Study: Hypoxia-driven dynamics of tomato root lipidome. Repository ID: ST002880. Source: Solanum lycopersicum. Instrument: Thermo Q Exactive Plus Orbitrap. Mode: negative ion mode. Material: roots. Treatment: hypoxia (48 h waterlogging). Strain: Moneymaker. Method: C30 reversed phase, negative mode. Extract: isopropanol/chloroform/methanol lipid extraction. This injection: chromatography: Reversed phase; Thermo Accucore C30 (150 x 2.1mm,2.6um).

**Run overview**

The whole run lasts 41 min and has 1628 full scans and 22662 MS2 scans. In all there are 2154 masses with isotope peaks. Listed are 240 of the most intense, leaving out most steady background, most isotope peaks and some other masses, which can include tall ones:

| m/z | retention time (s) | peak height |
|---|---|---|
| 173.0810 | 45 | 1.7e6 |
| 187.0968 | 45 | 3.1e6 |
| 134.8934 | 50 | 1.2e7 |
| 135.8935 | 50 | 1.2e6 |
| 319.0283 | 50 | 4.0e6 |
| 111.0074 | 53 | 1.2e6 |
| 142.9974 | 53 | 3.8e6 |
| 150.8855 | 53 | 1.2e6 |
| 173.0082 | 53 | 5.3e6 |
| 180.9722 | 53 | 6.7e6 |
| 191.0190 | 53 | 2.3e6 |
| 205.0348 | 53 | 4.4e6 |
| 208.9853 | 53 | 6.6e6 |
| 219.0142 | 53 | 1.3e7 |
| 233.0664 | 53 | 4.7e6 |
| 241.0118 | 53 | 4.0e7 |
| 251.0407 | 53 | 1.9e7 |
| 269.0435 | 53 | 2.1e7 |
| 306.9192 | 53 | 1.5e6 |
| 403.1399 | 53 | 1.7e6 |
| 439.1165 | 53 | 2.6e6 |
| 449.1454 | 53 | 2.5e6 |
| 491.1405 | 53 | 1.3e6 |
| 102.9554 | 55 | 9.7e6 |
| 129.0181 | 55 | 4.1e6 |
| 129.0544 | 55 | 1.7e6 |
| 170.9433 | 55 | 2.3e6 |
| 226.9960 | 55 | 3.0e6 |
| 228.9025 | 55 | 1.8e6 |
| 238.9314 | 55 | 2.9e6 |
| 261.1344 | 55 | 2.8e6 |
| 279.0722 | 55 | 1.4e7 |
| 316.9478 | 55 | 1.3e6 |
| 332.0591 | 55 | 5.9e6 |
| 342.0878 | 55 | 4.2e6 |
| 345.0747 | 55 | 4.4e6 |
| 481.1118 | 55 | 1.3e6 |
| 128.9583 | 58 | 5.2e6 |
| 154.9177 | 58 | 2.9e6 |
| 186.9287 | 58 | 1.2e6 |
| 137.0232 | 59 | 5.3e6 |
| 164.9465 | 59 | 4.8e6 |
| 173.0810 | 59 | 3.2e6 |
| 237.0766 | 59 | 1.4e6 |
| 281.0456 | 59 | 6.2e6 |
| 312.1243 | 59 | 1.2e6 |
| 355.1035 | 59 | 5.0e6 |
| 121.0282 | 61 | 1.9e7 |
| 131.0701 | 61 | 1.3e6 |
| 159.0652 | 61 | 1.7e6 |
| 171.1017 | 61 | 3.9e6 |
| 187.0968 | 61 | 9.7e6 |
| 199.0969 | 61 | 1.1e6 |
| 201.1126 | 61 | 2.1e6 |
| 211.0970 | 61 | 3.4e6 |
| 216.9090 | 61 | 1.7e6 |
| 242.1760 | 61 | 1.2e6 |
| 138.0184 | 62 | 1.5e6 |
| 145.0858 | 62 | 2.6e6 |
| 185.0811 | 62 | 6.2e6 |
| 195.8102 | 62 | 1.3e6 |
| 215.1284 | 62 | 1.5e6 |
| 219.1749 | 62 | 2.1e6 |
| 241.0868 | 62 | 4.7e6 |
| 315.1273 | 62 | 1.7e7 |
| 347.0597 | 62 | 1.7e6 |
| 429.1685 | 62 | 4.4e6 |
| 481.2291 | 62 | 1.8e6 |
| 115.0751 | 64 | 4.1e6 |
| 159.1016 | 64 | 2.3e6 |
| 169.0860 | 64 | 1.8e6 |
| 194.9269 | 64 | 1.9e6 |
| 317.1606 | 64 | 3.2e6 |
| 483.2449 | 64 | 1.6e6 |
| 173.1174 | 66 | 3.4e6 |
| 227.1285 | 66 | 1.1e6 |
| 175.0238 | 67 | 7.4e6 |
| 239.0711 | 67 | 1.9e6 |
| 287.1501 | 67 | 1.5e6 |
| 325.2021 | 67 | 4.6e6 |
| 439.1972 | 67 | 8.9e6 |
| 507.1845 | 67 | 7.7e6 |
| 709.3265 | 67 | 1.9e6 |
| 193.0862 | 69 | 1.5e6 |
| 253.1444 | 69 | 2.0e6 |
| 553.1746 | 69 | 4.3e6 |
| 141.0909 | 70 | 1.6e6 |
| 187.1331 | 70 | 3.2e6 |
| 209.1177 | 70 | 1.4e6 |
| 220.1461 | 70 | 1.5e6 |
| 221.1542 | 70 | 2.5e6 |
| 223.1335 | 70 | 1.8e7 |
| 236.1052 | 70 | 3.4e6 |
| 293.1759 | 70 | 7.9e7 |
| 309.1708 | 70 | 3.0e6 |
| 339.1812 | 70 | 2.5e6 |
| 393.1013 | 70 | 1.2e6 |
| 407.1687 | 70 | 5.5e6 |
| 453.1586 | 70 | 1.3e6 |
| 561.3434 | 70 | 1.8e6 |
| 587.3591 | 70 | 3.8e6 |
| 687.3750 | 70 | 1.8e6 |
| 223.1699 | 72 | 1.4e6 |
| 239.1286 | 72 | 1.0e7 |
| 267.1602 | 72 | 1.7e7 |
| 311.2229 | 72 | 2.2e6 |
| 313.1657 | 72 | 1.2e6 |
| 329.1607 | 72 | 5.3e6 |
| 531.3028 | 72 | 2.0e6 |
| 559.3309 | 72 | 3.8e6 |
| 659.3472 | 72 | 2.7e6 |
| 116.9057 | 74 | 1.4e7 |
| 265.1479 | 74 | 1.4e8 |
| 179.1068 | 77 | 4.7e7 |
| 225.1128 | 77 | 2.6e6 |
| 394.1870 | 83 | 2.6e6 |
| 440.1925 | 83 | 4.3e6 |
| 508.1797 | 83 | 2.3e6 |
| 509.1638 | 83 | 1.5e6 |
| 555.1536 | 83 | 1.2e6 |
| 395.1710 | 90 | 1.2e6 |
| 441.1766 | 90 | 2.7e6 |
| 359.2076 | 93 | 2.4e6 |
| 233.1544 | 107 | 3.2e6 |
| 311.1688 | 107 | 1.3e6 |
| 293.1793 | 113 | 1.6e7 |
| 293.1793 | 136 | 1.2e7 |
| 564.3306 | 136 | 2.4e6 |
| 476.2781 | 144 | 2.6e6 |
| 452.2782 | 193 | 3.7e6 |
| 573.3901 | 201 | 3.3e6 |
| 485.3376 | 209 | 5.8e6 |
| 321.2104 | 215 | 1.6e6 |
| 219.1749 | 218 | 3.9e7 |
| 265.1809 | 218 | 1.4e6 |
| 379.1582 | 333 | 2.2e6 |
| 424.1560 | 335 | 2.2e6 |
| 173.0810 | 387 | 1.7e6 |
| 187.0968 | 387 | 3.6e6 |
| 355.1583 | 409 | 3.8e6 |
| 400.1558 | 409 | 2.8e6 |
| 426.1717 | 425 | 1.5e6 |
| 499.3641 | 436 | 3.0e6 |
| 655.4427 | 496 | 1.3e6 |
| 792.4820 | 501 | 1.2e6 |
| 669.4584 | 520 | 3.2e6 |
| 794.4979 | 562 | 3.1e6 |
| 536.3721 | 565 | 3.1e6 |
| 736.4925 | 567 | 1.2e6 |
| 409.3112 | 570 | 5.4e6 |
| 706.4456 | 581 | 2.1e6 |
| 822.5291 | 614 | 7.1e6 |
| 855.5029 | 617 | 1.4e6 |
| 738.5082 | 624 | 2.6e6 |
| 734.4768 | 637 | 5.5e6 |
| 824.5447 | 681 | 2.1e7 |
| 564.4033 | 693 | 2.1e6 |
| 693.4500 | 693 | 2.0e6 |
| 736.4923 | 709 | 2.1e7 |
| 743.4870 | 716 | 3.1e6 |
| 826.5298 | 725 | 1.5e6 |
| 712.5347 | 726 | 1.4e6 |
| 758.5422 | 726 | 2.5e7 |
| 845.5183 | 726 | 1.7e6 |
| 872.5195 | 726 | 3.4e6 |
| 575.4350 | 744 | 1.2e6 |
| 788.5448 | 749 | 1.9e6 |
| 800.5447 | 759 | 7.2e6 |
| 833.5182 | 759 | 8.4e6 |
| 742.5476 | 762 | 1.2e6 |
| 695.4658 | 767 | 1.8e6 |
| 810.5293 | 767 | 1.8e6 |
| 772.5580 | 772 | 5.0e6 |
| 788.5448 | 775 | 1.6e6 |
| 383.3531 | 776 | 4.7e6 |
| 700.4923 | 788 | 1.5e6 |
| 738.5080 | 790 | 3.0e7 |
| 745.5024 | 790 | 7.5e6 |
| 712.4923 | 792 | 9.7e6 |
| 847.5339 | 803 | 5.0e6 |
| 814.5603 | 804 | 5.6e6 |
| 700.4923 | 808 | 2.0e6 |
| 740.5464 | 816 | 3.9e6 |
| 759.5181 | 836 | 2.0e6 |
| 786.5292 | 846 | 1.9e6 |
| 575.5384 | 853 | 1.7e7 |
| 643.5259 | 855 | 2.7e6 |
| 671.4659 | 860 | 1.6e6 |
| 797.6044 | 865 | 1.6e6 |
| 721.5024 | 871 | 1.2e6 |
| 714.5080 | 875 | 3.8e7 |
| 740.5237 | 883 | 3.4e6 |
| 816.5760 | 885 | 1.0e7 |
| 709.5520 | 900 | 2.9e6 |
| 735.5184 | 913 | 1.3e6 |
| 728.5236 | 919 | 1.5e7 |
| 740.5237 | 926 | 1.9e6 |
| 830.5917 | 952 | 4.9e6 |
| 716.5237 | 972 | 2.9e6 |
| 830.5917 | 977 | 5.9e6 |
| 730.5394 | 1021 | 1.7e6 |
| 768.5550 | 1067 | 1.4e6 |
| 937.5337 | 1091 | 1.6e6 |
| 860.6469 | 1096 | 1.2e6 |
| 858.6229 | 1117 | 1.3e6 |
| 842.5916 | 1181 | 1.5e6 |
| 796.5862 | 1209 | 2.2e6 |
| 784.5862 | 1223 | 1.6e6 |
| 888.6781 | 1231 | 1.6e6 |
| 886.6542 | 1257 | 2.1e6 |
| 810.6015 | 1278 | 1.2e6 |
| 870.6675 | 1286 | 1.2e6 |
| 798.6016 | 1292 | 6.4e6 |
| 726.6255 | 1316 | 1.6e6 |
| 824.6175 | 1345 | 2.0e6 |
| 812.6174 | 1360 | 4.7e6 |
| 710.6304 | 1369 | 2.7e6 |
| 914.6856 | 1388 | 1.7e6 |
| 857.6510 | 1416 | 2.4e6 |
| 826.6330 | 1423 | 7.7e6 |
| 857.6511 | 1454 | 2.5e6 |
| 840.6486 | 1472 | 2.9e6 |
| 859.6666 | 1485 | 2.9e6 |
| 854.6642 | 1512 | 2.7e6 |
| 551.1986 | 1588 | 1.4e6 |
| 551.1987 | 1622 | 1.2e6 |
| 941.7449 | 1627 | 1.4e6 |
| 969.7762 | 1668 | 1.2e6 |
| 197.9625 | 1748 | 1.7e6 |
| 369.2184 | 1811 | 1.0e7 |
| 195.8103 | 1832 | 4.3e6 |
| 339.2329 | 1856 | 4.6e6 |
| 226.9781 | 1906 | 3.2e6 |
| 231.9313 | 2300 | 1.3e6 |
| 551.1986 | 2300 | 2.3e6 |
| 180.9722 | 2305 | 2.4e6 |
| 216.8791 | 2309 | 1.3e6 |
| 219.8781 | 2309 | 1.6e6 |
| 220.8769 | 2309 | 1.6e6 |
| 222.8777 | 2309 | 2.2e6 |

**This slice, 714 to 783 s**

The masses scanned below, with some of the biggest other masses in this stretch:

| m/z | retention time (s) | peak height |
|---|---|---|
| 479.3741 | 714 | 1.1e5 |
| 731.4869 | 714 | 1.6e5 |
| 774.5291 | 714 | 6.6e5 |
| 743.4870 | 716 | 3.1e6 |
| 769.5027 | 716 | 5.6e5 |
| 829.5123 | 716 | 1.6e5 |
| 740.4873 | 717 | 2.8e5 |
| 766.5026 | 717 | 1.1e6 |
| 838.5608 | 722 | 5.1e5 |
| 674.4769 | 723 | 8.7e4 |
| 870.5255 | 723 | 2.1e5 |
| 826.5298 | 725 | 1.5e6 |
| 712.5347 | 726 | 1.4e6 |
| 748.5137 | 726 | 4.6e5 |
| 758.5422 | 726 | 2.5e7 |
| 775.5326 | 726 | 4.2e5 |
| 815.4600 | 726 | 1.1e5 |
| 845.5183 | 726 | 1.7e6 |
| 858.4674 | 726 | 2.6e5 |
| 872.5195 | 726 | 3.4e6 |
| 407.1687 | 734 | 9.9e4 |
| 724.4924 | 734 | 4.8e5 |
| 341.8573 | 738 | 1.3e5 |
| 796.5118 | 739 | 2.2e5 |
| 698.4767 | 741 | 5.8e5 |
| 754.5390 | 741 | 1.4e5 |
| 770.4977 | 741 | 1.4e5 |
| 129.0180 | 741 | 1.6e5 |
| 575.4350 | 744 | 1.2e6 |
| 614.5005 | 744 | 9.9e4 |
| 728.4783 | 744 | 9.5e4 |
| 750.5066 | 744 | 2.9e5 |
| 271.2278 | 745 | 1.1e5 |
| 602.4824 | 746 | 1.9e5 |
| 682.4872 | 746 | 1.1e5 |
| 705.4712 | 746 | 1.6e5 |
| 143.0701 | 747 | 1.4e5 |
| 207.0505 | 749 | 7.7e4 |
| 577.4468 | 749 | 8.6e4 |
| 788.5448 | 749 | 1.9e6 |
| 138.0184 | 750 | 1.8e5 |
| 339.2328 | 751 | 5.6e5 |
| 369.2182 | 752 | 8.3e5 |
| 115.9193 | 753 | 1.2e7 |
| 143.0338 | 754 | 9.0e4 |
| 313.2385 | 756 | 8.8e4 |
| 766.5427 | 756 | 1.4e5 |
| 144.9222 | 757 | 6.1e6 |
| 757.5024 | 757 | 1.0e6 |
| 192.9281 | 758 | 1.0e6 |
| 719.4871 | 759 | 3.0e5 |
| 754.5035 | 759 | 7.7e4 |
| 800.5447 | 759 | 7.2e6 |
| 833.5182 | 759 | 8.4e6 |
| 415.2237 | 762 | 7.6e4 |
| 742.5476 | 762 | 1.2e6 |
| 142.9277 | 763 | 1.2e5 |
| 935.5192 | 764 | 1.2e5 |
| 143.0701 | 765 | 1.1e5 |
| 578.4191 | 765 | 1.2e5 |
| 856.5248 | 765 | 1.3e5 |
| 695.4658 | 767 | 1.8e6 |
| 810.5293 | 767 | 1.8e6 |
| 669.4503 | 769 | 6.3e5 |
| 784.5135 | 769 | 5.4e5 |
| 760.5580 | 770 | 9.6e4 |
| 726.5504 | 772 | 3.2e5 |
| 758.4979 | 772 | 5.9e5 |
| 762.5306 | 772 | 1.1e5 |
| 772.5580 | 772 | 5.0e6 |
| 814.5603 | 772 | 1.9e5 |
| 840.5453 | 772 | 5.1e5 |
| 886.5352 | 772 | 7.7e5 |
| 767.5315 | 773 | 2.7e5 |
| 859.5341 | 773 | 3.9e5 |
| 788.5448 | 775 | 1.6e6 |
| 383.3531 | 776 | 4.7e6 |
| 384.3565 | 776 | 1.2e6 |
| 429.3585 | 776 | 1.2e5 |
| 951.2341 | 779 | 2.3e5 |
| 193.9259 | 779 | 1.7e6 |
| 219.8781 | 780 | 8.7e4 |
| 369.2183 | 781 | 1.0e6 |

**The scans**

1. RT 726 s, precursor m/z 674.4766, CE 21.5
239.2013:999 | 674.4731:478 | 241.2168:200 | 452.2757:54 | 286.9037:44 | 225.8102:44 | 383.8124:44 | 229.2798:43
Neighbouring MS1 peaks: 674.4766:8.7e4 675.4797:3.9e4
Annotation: Ion C36H69NO8P-, likely [M-H]- of C36H70NO8P; structure open.
Peak assignments: 674.4731 precursor; 241.2168 C15H29O2-; 239.2013 C15H27O2-

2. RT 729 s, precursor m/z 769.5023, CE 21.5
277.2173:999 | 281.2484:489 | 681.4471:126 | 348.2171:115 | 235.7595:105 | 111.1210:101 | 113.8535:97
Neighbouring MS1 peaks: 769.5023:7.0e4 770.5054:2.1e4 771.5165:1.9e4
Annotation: Ion C42H74O10P-, likely [M-H]- of C42H75O10P; structure open.
Peak assignments: 281.2484 C18H33O2-; 277.2173 C18H29O2-

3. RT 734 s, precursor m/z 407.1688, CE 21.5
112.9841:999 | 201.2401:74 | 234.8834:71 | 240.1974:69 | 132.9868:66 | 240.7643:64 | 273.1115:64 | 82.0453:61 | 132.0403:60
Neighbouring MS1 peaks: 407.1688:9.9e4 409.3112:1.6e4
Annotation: Composition C19H26F3O6-; not identified further. Another ion of the same compound would help confirm this.

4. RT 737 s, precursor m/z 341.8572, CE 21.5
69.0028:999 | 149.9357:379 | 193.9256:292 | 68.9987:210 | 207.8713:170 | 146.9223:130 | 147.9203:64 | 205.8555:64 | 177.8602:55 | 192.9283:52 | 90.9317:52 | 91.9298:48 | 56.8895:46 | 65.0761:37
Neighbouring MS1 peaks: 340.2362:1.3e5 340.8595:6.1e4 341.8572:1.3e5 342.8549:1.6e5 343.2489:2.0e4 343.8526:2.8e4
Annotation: Reads as inorganic or metal-containing ion.

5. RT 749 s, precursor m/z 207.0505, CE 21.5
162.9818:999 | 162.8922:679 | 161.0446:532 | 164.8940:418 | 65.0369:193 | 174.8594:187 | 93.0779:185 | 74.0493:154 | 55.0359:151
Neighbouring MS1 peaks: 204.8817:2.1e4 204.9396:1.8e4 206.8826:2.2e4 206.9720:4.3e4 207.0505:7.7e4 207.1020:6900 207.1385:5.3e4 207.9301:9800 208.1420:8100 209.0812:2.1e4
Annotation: Reads as inorganic or metal-containing ion. The spectrum may be mixed.

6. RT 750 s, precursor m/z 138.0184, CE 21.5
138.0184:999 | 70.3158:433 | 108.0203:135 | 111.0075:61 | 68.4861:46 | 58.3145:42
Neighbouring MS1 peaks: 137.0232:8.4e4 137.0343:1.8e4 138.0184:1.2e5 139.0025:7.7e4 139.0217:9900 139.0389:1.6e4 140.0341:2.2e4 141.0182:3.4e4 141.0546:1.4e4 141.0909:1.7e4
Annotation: Reads as inorganic or metal-containing ion. This scan alone may not settle the call.

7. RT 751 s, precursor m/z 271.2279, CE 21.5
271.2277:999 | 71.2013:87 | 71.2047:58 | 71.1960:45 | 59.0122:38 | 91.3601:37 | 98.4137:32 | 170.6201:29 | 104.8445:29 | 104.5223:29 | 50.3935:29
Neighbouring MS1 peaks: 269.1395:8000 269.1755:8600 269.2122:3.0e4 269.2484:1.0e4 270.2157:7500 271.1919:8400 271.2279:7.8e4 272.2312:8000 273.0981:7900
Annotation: Ion formula probably C16H31O3-. This scan alone may not settle the call.

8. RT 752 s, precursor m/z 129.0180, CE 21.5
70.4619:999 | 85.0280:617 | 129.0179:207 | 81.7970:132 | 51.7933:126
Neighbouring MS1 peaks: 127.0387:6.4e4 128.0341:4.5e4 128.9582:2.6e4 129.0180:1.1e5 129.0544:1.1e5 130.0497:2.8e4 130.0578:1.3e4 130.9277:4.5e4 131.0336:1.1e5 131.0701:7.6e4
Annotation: Reads as inorganic or metal-containing ion. This scan alone may not settle the call. The spectrum may be mixed.

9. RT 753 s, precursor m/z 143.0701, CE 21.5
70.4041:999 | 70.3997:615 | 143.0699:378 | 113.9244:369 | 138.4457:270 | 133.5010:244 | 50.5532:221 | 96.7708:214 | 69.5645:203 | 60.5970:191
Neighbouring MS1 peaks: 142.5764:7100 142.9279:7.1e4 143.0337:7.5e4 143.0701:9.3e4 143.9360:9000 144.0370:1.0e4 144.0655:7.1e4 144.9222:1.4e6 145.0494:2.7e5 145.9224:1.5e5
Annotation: Reads as inorganic or metal-containing ion. This scan alone may not settle the call. The spectrum may be mixed.

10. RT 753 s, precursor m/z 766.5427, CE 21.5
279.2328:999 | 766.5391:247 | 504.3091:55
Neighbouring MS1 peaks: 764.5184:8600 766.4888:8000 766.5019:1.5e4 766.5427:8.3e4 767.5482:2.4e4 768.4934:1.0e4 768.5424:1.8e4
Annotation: Ion C43H77NO8P-, likely [M-H]- of C43H78NO8P; structure open.
Possible structures (probability): CCCCCC=CCC=CCCCCCCCC(=O)OCC(COP(=O)(O)OCCN(C)C)OC(=O)CCCCCCCC=CCC=CCCCCC as [M-H]-: 0.20; CCCCCC=CCC=CCCCCCCCC(=O)OCC(OC(=O)CCCCCCCC=CCC=CCCCCC)OP(=O)(O)OCC[N+](C)(C)C as [M-H]-: 0.04; something else: 0.76
Peak assignments: 766.5391 precursor; 504.3091 C25H47NO7P-; 279.2328 C18H31O2-

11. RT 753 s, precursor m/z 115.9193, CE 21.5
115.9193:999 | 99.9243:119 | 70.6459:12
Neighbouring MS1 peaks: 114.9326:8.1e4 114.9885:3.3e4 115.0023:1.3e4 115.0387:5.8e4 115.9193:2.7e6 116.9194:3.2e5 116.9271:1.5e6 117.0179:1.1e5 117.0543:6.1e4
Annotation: Reads as inorganic or metal-containing ion. This scan alone may not settle the call.

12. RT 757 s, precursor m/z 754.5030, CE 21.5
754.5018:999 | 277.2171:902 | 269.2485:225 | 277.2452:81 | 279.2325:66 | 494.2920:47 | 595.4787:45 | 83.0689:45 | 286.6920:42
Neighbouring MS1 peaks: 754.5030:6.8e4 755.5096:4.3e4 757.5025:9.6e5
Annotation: Ion C41H73NO9P-, likely [M-H]- of C41H74NO9P; structure open. Likely class: Glycerophospholipids.
Peak assignments: 754.5018 precursor; 279.2325 C18H31O2-; 277.2171 C18H29O2-; 269.2485 C17H33O2-

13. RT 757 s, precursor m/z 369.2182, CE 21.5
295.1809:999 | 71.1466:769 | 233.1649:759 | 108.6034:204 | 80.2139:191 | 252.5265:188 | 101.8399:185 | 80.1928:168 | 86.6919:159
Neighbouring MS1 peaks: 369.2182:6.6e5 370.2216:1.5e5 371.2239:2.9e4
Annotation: Ion formula probably C22H29N2O3-. Much of the strong signal is not assigned to this ion.

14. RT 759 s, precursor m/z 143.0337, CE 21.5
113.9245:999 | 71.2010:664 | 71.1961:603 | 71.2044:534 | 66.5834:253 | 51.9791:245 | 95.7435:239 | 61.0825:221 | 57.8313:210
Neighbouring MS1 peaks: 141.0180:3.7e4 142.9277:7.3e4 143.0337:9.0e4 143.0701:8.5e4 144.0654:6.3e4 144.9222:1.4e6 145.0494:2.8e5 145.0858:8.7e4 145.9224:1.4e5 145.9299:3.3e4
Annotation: Reads as inorganic or metal-containing ion. This scan alone may not settle the call. The spectrum may be mixed.

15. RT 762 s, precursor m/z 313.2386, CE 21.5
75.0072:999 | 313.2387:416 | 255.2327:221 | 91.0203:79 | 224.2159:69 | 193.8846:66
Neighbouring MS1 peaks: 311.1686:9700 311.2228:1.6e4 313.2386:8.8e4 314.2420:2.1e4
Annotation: Composition C18H33O4-; not identified further. Possibly formed in the source. Much of the strong signal is not assigned to this ion.

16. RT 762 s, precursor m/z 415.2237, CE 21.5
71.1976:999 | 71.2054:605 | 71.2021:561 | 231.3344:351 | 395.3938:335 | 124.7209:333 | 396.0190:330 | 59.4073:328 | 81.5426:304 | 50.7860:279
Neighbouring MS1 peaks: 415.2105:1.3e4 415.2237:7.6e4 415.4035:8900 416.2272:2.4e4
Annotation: Ion formula probably C23H31N2O5-. Another ion of the same compound would help confirm this. Much of the strong signal is not assigned to this ion.

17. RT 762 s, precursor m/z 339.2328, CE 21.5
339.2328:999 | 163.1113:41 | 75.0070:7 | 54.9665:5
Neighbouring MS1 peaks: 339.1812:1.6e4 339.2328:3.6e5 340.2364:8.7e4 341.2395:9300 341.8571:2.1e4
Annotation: Ion formula probably C23H31O2-.

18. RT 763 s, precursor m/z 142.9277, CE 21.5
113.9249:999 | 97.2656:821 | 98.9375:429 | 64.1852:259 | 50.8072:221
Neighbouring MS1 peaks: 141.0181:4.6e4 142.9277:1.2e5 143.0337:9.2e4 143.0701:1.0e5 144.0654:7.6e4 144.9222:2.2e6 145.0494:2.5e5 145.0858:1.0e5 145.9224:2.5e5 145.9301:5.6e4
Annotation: Reads as inorganic or metal-containing ion. This scan alone may not settle the call. The spectrum may be mixed.

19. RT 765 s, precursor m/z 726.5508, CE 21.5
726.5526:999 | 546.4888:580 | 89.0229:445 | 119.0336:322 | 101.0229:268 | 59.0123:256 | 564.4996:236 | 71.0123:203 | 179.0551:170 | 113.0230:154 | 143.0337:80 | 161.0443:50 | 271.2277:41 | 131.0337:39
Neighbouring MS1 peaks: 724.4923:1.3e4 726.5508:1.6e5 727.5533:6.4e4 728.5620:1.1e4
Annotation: Ion formula probably C41H76NO9-.

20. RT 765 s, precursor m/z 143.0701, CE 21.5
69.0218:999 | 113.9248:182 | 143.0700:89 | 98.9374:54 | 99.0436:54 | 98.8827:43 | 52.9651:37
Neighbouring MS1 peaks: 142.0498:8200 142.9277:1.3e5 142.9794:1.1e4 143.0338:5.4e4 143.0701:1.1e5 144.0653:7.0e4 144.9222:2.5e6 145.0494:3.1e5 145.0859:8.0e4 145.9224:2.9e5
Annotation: Reads as inorganic or metal-containing ion. This scan alone may not settle the call. The spectrum may be mixed.

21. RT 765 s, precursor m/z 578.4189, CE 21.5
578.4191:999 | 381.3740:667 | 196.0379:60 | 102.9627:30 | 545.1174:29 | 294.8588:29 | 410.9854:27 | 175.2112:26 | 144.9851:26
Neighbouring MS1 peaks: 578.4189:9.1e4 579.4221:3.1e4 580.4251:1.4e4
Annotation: Likely the lipid LPE 25:0 (C30H62NO7P, [M-H]-).
Peak assignments: 578.4191 precursor; 381.3740 C25H49O2-; 196.0379 C5H11NO5P-

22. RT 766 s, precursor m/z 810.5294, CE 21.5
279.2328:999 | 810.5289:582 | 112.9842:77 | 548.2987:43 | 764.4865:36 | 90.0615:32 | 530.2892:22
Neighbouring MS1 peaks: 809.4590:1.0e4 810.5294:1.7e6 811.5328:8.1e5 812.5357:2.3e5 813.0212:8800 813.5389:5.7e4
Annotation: Likely the lipid PS 38:4 (C44H78NO10P, [M-H]-).
Peak assignments: 810.5289 precursor; 548.2987 C26H47NO9P-; 279.2328 C18H31O2-

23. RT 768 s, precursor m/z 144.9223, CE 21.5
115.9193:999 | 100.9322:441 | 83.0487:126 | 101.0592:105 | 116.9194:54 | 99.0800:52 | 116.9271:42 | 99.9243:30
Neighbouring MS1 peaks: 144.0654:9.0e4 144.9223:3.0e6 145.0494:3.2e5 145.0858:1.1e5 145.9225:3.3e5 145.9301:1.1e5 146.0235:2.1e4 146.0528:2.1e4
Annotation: Reads as inorganic or metal-containing ion.

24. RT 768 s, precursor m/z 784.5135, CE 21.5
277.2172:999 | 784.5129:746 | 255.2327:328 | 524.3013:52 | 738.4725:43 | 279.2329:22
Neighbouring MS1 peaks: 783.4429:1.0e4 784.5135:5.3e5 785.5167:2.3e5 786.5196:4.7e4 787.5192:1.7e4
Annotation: Likely the lipid PS 36:3 (C42H76NO10P, [M-H]-).
Peak assignments: 784.5129 precursor; 738.4725 C40H69NO9P-; 277.2172 C18H29O2-; 255.2327 C16H31O2-

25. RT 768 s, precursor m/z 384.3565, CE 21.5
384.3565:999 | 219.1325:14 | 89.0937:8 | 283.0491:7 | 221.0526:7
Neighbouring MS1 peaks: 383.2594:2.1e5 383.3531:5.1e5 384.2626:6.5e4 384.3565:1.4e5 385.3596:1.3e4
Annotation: Ion formula probably C24H47O3-. What was isolated is the M+1 isotope of that ion.

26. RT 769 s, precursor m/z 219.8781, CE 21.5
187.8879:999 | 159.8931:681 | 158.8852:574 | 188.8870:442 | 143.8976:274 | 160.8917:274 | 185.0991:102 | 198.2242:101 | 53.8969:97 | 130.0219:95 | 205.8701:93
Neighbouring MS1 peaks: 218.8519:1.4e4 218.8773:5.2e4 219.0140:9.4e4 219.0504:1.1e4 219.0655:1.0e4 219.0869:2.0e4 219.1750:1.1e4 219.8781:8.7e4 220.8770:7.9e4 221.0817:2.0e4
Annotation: Reads as inorganic or metal-containing ion.

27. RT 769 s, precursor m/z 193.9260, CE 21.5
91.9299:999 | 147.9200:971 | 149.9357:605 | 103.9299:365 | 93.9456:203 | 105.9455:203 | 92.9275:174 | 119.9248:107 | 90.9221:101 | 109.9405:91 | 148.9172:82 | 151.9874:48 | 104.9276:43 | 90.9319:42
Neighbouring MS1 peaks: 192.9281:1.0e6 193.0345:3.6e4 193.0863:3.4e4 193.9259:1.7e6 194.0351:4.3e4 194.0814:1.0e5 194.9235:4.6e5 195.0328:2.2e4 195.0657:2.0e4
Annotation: Reads as inorganic or metal-containing ion.

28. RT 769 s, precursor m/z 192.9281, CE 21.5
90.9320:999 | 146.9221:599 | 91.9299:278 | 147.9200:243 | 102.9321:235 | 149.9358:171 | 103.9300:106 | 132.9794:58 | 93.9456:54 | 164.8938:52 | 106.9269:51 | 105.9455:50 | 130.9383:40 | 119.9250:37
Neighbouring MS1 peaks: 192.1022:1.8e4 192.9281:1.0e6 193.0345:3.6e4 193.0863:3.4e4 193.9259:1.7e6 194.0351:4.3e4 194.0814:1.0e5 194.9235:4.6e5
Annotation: Reads as inorganic or metal-containing ion.

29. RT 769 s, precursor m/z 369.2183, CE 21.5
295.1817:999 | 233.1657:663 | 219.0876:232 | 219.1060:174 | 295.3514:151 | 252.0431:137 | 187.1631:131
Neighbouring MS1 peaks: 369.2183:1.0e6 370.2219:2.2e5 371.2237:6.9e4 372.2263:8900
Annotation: Ion formula probably C22H29N2O3-. This scan alone may not settle the call.
Peak assignments: 295.1817 C19H23N2O-; 233.1657 C14H21N2O-; 219.1060 C16H13N-•

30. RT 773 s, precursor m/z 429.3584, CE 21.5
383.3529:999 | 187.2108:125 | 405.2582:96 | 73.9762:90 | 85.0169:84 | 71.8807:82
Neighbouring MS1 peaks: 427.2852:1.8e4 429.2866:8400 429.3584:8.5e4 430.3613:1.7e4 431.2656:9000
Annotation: Composition C25H49O5-; not identified further.
Peak assignments: 383.3529 C24H47O3-

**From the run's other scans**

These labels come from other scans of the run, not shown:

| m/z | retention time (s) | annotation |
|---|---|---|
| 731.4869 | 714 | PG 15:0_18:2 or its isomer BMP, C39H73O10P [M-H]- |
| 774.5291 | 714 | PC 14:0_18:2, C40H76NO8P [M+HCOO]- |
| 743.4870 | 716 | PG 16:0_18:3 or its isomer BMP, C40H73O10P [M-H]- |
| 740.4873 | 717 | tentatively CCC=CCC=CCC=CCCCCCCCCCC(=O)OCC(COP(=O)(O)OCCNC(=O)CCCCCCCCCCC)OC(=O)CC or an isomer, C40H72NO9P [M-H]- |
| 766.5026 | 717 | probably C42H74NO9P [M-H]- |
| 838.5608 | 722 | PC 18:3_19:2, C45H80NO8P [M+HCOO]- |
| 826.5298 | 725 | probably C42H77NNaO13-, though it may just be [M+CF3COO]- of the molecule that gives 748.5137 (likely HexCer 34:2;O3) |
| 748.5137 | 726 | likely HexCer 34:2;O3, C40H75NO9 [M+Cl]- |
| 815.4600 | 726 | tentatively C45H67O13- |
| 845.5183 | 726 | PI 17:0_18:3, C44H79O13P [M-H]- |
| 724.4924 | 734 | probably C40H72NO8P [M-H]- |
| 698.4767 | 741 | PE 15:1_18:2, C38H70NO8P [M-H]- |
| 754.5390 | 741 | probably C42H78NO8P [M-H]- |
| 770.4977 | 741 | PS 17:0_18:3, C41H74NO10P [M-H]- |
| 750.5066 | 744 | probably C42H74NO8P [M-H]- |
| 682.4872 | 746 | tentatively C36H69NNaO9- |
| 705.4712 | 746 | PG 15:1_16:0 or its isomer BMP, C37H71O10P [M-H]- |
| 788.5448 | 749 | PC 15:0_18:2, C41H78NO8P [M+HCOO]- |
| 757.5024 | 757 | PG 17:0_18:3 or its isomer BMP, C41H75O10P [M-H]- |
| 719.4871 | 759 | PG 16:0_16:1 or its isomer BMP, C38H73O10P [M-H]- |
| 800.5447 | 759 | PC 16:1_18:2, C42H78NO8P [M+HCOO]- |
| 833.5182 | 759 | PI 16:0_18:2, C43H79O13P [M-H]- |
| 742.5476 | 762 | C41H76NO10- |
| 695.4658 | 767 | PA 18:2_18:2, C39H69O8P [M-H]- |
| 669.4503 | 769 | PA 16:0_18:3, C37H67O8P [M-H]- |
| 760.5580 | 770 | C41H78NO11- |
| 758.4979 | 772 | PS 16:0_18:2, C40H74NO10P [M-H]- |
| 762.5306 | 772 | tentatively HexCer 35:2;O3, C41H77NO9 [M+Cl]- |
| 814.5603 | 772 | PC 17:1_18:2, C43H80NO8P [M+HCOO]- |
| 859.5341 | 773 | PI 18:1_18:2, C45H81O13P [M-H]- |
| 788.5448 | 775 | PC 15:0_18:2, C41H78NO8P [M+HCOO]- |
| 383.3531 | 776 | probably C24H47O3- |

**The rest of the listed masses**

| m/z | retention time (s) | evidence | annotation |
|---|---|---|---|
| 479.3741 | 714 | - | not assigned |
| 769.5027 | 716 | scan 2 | probably C42H75O10P [M-H]- |
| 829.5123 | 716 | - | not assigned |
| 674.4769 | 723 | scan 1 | probably C36H70NO8P [M-H]- |
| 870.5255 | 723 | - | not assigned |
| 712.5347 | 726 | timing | probably [M-H]- of the molecule that gives 748.5137 (likely HexCer 34:2;O3) |
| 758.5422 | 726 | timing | probably [M+HCOO]- of the molecule that gives 748.5137 (likely HexCer 34:2;O3) |
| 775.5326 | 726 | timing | probably [M+NO3]- of the molecule that gives 748.5137 (likely HexCer 34:2;O3) |
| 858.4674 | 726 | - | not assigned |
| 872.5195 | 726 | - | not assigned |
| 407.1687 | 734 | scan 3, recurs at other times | probably C19H26F3O6- (perhaps background, or a peak's tail) |
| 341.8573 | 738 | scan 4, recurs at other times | probably an inorganic or metal-containing ion (perhaps background, or a peak's tail) |
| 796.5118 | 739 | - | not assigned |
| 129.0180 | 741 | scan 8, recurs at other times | probably an inorganic or metal-containing ion (perhaps background, or a peak's tail) |
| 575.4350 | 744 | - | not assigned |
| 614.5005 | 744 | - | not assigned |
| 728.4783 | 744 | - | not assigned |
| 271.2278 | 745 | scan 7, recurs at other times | tentatively C16H31O3- (perhaps background, or a peak's tail) |
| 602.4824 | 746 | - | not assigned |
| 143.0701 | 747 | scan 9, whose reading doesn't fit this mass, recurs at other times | not assigned (perhaps background, or a peak's tail) |
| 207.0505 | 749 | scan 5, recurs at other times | probably an inorganic or metal-containing ion (perhaps background, or a peak's tail) |
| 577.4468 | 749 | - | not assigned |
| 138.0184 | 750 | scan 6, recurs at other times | probably an inorganic or metal-containing ion (perhaps background, or a peak's tail) |
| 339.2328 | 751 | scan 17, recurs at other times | tentatively C23H31O2- (perhaps background, or a peak's tail) |
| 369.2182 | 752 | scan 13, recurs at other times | tentatively C22H29N2O3- (the spectrum may be mixed) (perhaps background, or a peak's tail) |
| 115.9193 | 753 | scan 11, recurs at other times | probably an inorganic or metal-containing ion (perhaps background, or a peak's tail) |
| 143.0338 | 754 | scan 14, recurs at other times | probably an inorganic or metal-containing ion (perhaps background, or a peak's tail) |
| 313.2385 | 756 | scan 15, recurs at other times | probably C18H33O4- (the spectrum may be mixed) (perhaps background, or a peak's tail) |
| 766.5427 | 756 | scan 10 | probably C43H78NO8P [M-H]- |
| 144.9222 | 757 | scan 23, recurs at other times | probably an inorganic or metal-containing ion (perhaps background, or a peak's tail) |
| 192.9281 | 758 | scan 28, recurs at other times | probably an inorganic or metal-containing ion (perhaps background, or a peak's tail) |
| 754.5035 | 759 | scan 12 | probably C41H74NO9P [M-H]- |
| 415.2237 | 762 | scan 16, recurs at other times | tentatively C23H31N2O5- (the spectrum may be mixed) (perhaps background, or a peak's tail) |
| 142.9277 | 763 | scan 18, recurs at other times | probably an inorganic or metal-containing ion (perhaps background, or a peak's tail) |
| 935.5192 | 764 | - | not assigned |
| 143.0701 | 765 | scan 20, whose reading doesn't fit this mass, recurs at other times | not assigned (perhaps background, or a peak's tail) |
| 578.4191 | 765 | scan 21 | likely LPE 25:0, C30H62NO7P [M-H]- |
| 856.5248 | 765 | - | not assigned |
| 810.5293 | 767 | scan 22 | likely PS 38:4, C44H78NO10P [M-H]- |
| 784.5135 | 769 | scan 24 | likely PS 36:3, C42H76NO10P [M-H]- |
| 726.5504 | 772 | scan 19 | tentatively C41H76NO9- |
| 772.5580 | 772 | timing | probably [M+HCOO]- of the molecule that gives 762.5306 (tentatively HexCer 35:2;O3) |
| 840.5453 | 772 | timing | probably [M+CF3COO]- of the molecule that gives 762.5306 (tentatively HexCer 35:2;O3) |
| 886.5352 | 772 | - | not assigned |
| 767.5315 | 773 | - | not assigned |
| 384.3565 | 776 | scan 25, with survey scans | probably an isotope peak of 383.3531 |
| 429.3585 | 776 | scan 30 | C25H49O5- |
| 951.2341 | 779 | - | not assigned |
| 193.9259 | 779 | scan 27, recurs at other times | probably an inorganic or metal-containing ion (perhaps background, or a peak's tail) |
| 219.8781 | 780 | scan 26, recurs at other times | probably an inorganic or metal-containing ion (perhaps background, or a peak's tail) |
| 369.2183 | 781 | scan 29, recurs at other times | tentatively C22H29N2O3- (perhaps background, or a peak's tail) |

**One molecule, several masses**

- At 726 s, 4 masses probably come from one molecule, likely HexCer 34:2;O3 (C40H75NO9): 748.5137 [M+Cl]-, 712.5347 [M-H]-, 758.5422 [M+HCOO]- and 775.5326 [M+NO3]-.
- At 772 s, 3 masses probably come from one molecule, tentatively HexCer 35:2;O3 (C41H77NO9): 762.5306 [M+Cl]-, 772.5580 [M+HCOO]- and 840.5453 [M+CF3COO]-.